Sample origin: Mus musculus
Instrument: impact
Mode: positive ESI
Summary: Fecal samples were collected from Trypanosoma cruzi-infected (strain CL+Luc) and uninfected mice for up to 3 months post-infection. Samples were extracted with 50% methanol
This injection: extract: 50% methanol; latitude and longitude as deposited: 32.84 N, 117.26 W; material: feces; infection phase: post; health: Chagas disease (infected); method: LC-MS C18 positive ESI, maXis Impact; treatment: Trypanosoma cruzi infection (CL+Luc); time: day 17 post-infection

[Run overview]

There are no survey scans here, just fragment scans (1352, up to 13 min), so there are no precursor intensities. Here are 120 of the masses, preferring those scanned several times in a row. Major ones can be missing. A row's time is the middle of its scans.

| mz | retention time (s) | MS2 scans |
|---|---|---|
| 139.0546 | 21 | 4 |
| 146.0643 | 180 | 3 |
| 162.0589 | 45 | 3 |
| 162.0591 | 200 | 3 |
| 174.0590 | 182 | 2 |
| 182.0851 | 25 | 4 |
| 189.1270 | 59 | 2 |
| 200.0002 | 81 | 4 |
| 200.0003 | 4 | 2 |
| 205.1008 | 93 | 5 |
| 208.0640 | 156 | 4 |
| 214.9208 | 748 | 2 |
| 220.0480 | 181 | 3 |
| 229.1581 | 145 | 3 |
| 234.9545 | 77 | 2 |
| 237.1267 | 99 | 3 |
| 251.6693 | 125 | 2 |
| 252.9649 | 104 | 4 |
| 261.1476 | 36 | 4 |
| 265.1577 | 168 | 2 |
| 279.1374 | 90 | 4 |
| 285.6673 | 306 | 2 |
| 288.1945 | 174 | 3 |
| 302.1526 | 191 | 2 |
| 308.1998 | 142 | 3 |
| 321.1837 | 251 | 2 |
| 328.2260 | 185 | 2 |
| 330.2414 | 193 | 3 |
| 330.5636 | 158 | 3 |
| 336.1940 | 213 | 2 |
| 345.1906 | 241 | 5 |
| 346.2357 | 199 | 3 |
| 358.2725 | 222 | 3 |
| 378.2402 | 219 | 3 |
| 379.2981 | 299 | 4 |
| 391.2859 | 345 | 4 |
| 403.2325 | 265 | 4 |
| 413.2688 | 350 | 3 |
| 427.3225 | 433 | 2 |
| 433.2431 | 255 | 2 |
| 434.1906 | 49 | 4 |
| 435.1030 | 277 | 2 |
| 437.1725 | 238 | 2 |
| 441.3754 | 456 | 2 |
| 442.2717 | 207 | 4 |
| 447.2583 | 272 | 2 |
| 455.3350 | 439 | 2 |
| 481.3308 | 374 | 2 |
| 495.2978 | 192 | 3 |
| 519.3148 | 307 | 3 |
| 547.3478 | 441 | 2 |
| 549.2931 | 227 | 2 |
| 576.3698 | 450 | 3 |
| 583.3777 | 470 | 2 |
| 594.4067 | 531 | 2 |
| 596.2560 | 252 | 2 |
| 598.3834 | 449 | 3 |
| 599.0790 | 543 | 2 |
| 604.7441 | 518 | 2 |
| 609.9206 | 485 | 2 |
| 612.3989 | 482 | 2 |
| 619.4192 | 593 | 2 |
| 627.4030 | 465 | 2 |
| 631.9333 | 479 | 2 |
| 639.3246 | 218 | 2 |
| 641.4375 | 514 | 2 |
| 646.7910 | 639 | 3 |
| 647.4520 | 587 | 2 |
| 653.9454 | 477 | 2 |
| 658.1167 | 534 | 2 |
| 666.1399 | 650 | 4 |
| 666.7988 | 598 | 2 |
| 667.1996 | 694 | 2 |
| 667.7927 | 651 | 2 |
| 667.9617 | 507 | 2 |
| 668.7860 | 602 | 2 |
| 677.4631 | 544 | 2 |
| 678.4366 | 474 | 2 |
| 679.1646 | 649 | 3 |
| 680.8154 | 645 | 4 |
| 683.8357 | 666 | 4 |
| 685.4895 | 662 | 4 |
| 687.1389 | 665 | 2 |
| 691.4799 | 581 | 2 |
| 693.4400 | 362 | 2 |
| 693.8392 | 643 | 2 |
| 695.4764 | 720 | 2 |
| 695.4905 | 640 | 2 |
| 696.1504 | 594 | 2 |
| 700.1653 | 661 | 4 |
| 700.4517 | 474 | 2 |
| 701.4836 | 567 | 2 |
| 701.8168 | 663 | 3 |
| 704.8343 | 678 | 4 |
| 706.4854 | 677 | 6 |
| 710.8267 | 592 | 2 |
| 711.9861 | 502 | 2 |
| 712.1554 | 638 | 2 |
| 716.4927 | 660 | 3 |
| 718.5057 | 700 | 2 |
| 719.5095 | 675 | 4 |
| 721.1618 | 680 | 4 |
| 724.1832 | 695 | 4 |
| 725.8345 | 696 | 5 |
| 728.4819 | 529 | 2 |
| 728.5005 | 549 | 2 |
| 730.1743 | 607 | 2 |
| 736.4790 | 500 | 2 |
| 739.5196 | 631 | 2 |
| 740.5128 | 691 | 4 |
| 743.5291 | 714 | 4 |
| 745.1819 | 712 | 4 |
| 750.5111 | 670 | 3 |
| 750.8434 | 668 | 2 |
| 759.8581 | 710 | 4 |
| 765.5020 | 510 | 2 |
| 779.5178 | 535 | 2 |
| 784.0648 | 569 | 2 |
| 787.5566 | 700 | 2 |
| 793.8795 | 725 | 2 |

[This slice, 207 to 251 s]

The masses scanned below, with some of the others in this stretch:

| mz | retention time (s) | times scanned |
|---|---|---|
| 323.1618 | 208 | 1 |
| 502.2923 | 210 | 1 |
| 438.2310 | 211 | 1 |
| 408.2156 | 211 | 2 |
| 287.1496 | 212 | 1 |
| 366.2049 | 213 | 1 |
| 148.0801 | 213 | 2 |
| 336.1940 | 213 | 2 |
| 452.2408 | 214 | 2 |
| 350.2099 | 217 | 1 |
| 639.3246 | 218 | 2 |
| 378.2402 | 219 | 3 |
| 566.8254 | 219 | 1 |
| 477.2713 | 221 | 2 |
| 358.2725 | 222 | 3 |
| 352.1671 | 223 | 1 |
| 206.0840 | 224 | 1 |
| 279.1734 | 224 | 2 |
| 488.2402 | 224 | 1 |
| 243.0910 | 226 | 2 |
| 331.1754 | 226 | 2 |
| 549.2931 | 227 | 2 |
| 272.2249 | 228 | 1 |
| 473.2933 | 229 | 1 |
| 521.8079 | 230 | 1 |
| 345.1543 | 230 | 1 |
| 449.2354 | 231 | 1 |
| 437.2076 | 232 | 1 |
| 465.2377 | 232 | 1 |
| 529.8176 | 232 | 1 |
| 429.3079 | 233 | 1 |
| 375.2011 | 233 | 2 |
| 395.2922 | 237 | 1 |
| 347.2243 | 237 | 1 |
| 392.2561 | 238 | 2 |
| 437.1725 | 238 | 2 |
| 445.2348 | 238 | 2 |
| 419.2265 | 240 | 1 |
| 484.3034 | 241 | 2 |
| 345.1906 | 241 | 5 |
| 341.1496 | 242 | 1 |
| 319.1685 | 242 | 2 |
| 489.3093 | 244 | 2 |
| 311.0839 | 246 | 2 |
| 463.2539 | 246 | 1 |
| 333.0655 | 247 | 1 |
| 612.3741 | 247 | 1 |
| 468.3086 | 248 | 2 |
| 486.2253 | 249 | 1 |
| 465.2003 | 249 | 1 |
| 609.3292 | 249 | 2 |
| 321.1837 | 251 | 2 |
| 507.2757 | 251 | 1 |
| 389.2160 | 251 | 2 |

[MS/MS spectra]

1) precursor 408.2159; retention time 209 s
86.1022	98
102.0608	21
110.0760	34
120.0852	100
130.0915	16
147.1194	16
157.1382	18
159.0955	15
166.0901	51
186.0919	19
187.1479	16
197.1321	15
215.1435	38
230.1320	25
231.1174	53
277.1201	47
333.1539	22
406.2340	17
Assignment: Likely formula C20H29N3O6 ([M+H]+, ion C20H30N3O6+).

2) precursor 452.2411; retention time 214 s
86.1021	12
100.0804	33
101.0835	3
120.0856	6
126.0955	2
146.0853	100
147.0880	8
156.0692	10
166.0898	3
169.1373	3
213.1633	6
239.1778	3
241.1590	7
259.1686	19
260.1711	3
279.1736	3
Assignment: Likely formula C22H33N3O7 ([M+H]+, ion C22H34N3O7+). Class: Carboxylic acids and derivatives.
Peak formulas, by exact mass: 213.1633 C16H21+ | 241.1590 C17H21O+

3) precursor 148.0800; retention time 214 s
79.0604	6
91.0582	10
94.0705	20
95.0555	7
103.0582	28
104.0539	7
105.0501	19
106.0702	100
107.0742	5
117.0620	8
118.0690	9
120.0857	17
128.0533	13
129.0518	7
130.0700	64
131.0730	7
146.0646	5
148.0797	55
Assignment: Likely formula C6H13NOS ([M+H]+, ion C6H14NOS+). A better scan would help confirm this.
Peak formulas, by exact mass: 91.0582 C4H11S+ (loss of C2H3NO) | 103.0582 C5H11S+ (loss of CH3NO) | 104.0539 C4H10NS+ (loss of C2H4O) | 106.0702 C4H12NS+ (loss of C2H2O) | 118.0690 C5H12NS+ (loss of CH2O) | 120.0857 C5H14NS+ (loss of CO) | 130.0700 C6H12NS+ (loss of H2O) | 148.0797 precursor

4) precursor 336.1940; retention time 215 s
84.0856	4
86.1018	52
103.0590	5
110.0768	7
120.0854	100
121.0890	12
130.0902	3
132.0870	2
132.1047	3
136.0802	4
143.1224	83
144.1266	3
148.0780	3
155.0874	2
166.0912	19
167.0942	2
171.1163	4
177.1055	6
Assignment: Tentative composition C17H26N3O4+. A better scan would help confirm this. Some main peaks are unassigned, so the spectrum may be mixed.

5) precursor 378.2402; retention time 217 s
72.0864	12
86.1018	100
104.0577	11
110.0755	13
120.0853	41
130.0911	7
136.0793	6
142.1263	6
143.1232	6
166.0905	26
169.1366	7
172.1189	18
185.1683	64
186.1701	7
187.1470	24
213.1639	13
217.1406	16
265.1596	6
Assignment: Tentative composition C20H32N3O4+. Some main peaks are unassigned, so the spectrum may be mixed.

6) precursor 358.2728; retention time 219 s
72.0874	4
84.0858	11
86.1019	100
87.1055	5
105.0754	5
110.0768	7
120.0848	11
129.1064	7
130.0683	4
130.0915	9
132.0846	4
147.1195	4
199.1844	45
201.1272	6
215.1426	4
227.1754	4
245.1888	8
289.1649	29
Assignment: Tentative composition C18H36N3O4+. Some main peaks are unassigned, so the spectrum may be mixed.

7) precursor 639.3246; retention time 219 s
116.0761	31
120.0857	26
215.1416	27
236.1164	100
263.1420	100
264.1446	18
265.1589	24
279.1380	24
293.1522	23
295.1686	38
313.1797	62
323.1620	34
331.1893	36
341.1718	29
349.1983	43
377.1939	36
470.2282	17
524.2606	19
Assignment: Likely formula C30H46N4O11 ([M+H]+, ion C30H47N4O11+). Class: Carboxylic acids and derivatives.
Peak formulas, by exact mass: 215.1416 C10H19N2O3+ | 263.1420 C14H19N2O3+ | 293.1522 C15H21N2O4+ | 323.1620 C16H23N2O5+ | 377.1939 C16H29N2O8+ | 524.2606 C25H38N3O9+ (loss of C5H9NO2)
Candidates for C30H46N4O11 [M+H]+, with the chance of each: CC(C)CC(NC(=O)C(NCC(=O)C(O)C(O)C(O)CO)C(C)O)C(=O)NC(Cc1ccccc1)C(=O)N1CCCC1C(=O)O (in silico) 0.09 | CCC(C)C(NC(=O)C(NCC(=O)C(O)C(O)C(O)CO)C(C)O)C(=O)NC(Cc1ccccc1)C(=O)N1CCCC1C(=O)O (in silico) 0.09 | other 0.82

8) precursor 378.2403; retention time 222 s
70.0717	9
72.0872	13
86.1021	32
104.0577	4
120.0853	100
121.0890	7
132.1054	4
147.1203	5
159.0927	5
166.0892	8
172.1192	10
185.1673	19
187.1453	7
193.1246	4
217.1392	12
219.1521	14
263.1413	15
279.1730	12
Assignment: The ion is C20H32N3O4+. A better scan would help confirm this. Some main peaks are unassigned, so the spectrum may be mixed.

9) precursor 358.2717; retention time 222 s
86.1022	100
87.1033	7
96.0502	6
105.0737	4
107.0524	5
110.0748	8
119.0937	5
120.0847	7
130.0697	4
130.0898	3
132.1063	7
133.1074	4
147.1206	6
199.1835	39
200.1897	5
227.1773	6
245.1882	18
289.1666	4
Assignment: Tentative composition C18H36N3O4+. Some main peaks are unassigned, so the spectrum may be mixed.

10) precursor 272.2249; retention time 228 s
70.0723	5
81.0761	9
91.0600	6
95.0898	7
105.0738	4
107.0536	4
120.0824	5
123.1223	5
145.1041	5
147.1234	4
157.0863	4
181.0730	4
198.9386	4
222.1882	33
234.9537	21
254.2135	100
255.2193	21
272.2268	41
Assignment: Likely formula C15H29NO3 ([M+H]+, ion C15H30NO3+). A better scan would help confirm this.
Peak formulas, by exact mass: 120.0824 C8H10N+ | 222.1882 C14H24NO+ | 254.2135 C15H28NO2+ (loss of H2O) | 272.2268 precursor
Candidates for C15H29NO3 [M+H]+, with the chance of each: COC(=O)CCCCCCCC1CCC(O)C(C)N1 0.43 | other 0.57

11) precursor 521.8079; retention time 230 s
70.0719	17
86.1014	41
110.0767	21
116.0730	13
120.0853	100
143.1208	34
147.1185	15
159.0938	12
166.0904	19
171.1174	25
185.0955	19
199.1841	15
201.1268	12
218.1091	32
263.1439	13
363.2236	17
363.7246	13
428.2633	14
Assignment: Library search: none. No formula scored well.

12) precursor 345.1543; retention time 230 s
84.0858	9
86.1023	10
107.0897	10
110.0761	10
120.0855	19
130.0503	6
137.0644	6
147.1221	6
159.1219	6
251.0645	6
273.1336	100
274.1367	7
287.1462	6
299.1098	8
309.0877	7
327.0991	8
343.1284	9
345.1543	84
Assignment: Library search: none. Formula candidates: C20H25O3S+ 0.11.

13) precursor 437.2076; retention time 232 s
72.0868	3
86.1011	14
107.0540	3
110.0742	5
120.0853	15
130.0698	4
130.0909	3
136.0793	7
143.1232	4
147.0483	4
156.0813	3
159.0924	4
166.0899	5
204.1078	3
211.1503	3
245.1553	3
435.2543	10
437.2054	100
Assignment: The ion is C23H30N2NaO5+. Another ion of the same compound would help confirm this.

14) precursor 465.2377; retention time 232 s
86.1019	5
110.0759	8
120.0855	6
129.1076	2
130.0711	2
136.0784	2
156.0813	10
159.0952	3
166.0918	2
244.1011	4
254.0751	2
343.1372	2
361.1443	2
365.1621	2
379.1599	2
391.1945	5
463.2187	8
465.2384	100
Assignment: Tentative composition C25H34N2NaO5+. Another ion of the same compound would help confirm this.

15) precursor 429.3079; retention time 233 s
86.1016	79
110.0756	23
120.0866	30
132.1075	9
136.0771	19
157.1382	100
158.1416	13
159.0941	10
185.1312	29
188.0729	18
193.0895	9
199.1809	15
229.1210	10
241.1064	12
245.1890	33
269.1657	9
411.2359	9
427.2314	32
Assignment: Likely formula C21H40N4O5 ([M+H]+, ion C21H41N4O5+). Some main peaks are unassigned, so the spectrum may be mixed.

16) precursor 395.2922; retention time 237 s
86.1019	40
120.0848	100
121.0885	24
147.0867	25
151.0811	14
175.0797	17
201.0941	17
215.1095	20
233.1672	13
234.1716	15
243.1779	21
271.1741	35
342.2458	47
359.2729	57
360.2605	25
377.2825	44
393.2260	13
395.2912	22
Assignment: Likely formula C22H38N2O4 ([M+H]+, ion C22H39N2O4+). Some main peaks are unassigned, so the spectrum may be mixed.

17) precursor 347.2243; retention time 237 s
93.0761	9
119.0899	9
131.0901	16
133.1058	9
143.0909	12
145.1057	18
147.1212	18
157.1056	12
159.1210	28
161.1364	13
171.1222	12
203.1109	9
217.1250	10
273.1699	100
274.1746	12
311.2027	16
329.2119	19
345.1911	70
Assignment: Tentative composition C21H31O4+. Another ion of the same compound would help confirm this. Some main peaks are unassigned, so the spectrum may be mixed.

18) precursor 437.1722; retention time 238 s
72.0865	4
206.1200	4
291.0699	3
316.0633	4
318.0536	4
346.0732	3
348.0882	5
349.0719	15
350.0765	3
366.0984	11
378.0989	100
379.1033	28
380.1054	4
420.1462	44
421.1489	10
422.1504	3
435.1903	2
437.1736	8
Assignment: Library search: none. Formula candidates: C16H29N4O8S+ 0.41. Losses from the precursor: NH3 to 420.1462, C3H9N to 378.0989.

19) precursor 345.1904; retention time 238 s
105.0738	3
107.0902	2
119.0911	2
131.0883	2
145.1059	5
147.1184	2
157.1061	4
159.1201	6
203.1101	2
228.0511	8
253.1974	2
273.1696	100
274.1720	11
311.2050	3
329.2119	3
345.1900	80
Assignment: Tentative composition C21H29O2S+. A better scan would help confirm this.
Peak formulas, by exact mass: 145.1059 C8H17S+ | 157.1061 C9H17S+ (loss of C12H12O2) | 159.1201 C9H19S+ (loss of C12H10O2) | 273.1696 C18H25S+ (loss of C3H4O2) | 345.1900 precursor
Candidates for C21H28O2S [M+H]+, with the chance of each: CC(=O)C1CCC2C3CC4SCC5(CCC(=O)C=C45)C3CCC12C 0.25 | CC(=O)C1CCC2C3CC4=C5CC(=O)CCC5(CS4)C3CCC12C 0.05 | other 0.70

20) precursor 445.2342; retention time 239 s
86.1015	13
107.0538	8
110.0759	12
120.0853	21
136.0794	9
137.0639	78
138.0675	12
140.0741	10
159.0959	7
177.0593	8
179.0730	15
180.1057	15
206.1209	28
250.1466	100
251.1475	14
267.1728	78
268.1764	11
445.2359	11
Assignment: Likely formula C24H32N2O6 ([M+H]+, ion C24H33N2O6+).

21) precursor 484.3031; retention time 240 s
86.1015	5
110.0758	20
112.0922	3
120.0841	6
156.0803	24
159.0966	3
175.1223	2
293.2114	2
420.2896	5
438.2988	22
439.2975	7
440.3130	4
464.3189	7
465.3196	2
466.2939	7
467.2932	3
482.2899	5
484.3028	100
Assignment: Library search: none. No formula scored well. Losses from the precursor: H2O to 466.2939, CO2 to 440.3130, CH2O2 to 438.2988, CH2O2 + H2O to 420.2896.

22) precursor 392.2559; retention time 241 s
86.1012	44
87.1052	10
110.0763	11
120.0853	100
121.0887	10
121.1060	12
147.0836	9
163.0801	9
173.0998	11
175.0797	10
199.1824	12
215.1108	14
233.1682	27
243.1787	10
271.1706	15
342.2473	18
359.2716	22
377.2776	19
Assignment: Tentative composition C21H34N3O4+. Some main peaks are unassigned, so the spectrum may be mixed.

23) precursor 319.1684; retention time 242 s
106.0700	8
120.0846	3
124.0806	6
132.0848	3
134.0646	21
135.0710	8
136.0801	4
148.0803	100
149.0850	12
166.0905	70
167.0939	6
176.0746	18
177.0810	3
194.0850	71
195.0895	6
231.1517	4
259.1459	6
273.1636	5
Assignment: The ion is C17H23N2O4+. A better scan would help confirm this. Some main peaks are unassigned, so the spectrum may be mixed.

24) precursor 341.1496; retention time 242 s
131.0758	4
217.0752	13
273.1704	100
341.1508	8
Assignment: The ion is C17H22N2NaO4+. Another ion of the same compound would help confirm this. Some main peaks are unassigned, so the spectrum may be mixed.

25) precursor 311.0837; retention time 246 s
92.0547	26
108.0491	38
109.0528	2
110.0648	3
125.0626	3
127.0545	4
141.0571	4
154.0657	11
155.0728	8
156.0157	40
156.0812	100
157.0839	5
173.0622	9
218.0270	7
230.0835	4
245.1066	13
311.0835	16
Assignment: Likely Sulfadimethoxine, COc1cc(NS(=O)(=O)c2ccc(N)cc2)nc(OC)n1 (C12H14N4O4S, [M+H]+).
Peak formulas, by exact mass: 92.0547 C3H10NS+ | 108.0491 C3H10NOS+ | 127.0545 C10H7+ (loss of C2H8N4O4S) | 156.0812 C11H10N+ (loss of CH5N3O4S) | 245.1066 C12H13N4O2+ (loss of H2O2S) | 311.0835 precursor
Candidates for C12H14N4O4S [M+H]+, with the chance of each: Sulfadimethoxine, COc1cc(NS(=O)(=O)c2ccc(N)cc2)nc(OC)n1 0.79 | sulphamoprine, COc1cc(OC)nc(NS(=O)(=O)c2ccc(N)cc2)n1 0.09 | Sulfadoxine, COc1ncnc(NS(=O)(=O)c2ccc(N)cc2)c1OC 0.05 | other 0.07

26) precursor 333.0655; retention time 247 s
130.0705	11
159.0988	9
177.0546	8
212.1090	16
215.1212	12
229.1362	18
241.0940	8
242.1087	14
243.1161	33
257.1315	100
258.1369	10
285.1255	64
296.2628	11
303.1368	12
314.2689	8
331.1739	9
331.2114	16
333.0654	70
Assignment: Appears at about the same time as scan 25, and the two masses fit one molecule, C12H14N4O4S, as [M+H]+ there and [M+Na]+ here. That would make the ion C12H14N4NaO4S+.

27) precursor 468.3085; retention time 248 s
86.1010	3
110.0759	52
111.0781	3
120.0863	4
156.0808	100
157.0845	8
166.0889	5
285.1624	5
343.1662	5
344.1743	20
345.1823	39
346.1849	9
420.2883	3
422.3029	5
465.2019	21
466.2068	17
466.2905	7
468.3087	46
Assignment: Tentative composition C24H42N3O6+. A better scan would help confirm this. Some main peaks are unassigned, so the spectrum may be mixed.

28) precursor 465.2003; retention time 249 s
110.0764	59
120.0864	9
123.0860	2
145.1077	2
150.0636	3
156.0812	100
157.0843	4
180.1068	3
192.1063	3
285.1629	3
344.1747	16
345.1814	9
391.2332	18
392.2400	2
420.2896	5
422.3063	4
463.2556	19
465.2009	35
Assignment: Likely formula C24H30N2O6 ([M+Na]+, ion C24H30N2NaO6+). Class: Cinnamic acids and derivatives. Another ion of the same compound would help confirm this.
Peak formulas, by exact mass: 156.0812 C11H10N+ | 465.2009 precursor

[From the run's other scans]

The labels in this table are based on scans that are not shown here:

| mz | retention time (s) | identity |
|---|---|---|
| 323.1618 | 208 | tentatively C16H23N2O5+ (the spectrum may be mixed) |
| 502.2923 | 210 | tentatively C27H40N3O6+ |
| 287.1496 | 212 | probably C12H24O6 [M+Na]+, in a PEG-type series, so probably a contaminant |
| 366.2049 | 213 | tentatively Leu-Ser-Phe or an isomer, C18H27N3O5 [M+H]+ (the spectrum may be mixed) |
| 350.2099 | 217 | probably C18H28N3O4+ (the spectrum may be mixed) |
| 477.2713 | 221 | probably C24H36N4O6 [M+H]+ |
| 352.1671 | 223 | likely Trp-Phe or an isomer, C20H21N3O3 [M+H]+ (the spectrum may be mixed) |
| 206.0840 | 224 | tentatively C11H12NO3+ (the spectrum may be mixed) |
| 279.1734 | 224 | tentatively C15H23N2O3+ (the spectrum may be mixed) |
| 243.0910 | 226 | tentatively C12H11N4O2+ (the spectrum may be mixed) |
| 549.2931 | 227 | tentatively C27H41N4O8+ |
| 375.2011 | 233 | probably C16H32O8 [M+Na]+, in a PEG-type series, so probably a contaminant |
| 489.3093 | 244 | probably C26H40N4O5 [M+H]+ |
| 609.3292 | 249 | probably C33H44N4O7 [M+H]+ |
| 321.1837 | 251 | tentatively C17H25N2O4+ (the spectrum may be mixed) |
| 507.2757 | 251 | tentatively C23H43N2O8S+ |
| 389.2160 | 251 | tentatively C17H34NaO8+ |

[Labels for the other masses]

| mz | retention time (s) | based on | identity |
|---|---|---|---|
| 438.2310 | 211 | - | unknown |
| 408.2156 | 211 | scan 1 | probably C20H29N3O6 [M+H]+ |
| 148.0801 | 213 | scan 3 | probably C6H13NOS [M+H]+ |
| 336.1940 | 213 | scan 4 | tentatively C17H26N3O4+ (the spectrum may be mixed) |
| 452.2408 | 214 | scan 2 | probably C22H33N3O7 [M+H]+ |
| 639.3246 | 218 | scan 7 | probably C30H46N4O11 [M+H]+ |
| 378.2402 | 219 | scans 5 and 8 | tentatively C20H32N3O4+ (the spectrum may be mixed) |
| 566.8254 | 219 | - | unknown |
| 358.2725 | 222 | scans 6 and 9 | tentatively C18H36N3O4+ (the spectrum may be mixed) |
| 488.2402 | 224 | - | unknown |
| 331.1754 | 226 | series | likely a PEG-type polymer or detergent, one of a series 44.026 Da apart in neutral mass |
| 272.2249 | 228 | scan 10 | probably C15H29NO3 [M+H]+ |
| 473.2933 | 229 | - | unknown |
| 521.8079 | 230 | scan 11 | unknown |
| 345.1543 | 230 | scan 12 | unknown |
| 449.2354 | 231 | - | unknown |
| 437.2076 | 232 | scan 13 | probably C23H30N2NaO5+ |
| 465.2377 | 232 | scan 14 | tentatively C25H34N2NaO5+ |
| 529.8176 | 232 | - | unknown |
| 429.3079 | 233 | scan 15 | probably C21H40N4O5 [M+H]+ (the spectrum may be mixed) |
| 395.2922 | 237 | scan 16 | probably C22H38N2O4 [M+H]+ (the spectrum may be mixed) |
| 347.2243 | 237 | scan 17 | tentatively C21H31O4+ (the spectrum may be mixed) |
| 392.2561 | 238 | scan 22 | tentatively C21H34N3O4+ (the spectrum may be mixed) |
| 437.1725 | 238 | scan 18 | unknown |
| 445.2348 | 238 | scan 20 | probably C24H32N2O6 [M+H]+ |
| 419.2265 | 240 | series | likely a PEG-type polymer or detergent, one of a series 44.026 Da apart in neutral mass |
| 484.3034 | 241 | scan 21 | unknown |
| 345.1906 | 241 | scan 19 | tentatively C21H29O2S+ |
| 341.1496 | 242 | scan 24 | probably C17H22N2NaO4+ (the spectrum may be mixed) |
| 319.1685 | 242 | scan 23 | probably C17H23N2O4+ (the spectrum may be mixed) |
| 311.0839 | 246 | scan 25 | likely Sulfadimethoxine, C12H14N4O4S [M+H]+, often an added standard |
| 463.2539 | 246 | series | likely a PEG-type polymer or detergent, one of a series 44.026 Da apart in neutral mass |
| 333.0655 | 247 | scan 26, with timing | probably [M+Na]+ of the molecule that gives 311.0839 (likely Sulfadimethoxine), often an added standard |
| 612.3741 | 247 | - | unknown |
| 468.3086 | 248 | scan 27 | tentatively C24H42N3O6+ (the spectrum may be mixed) |
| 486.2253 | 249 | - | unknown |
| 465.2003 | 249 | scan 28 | probably C24H30N2O6 [M+Na]+ |

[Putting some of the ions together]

- At 246 s, 2 masses probably come from one molecule, likely Sulfadimethoxine (C12H14N4O4S), often an added standard: 311.0839 [M+H]+ and 333.0655 [M+Na]+.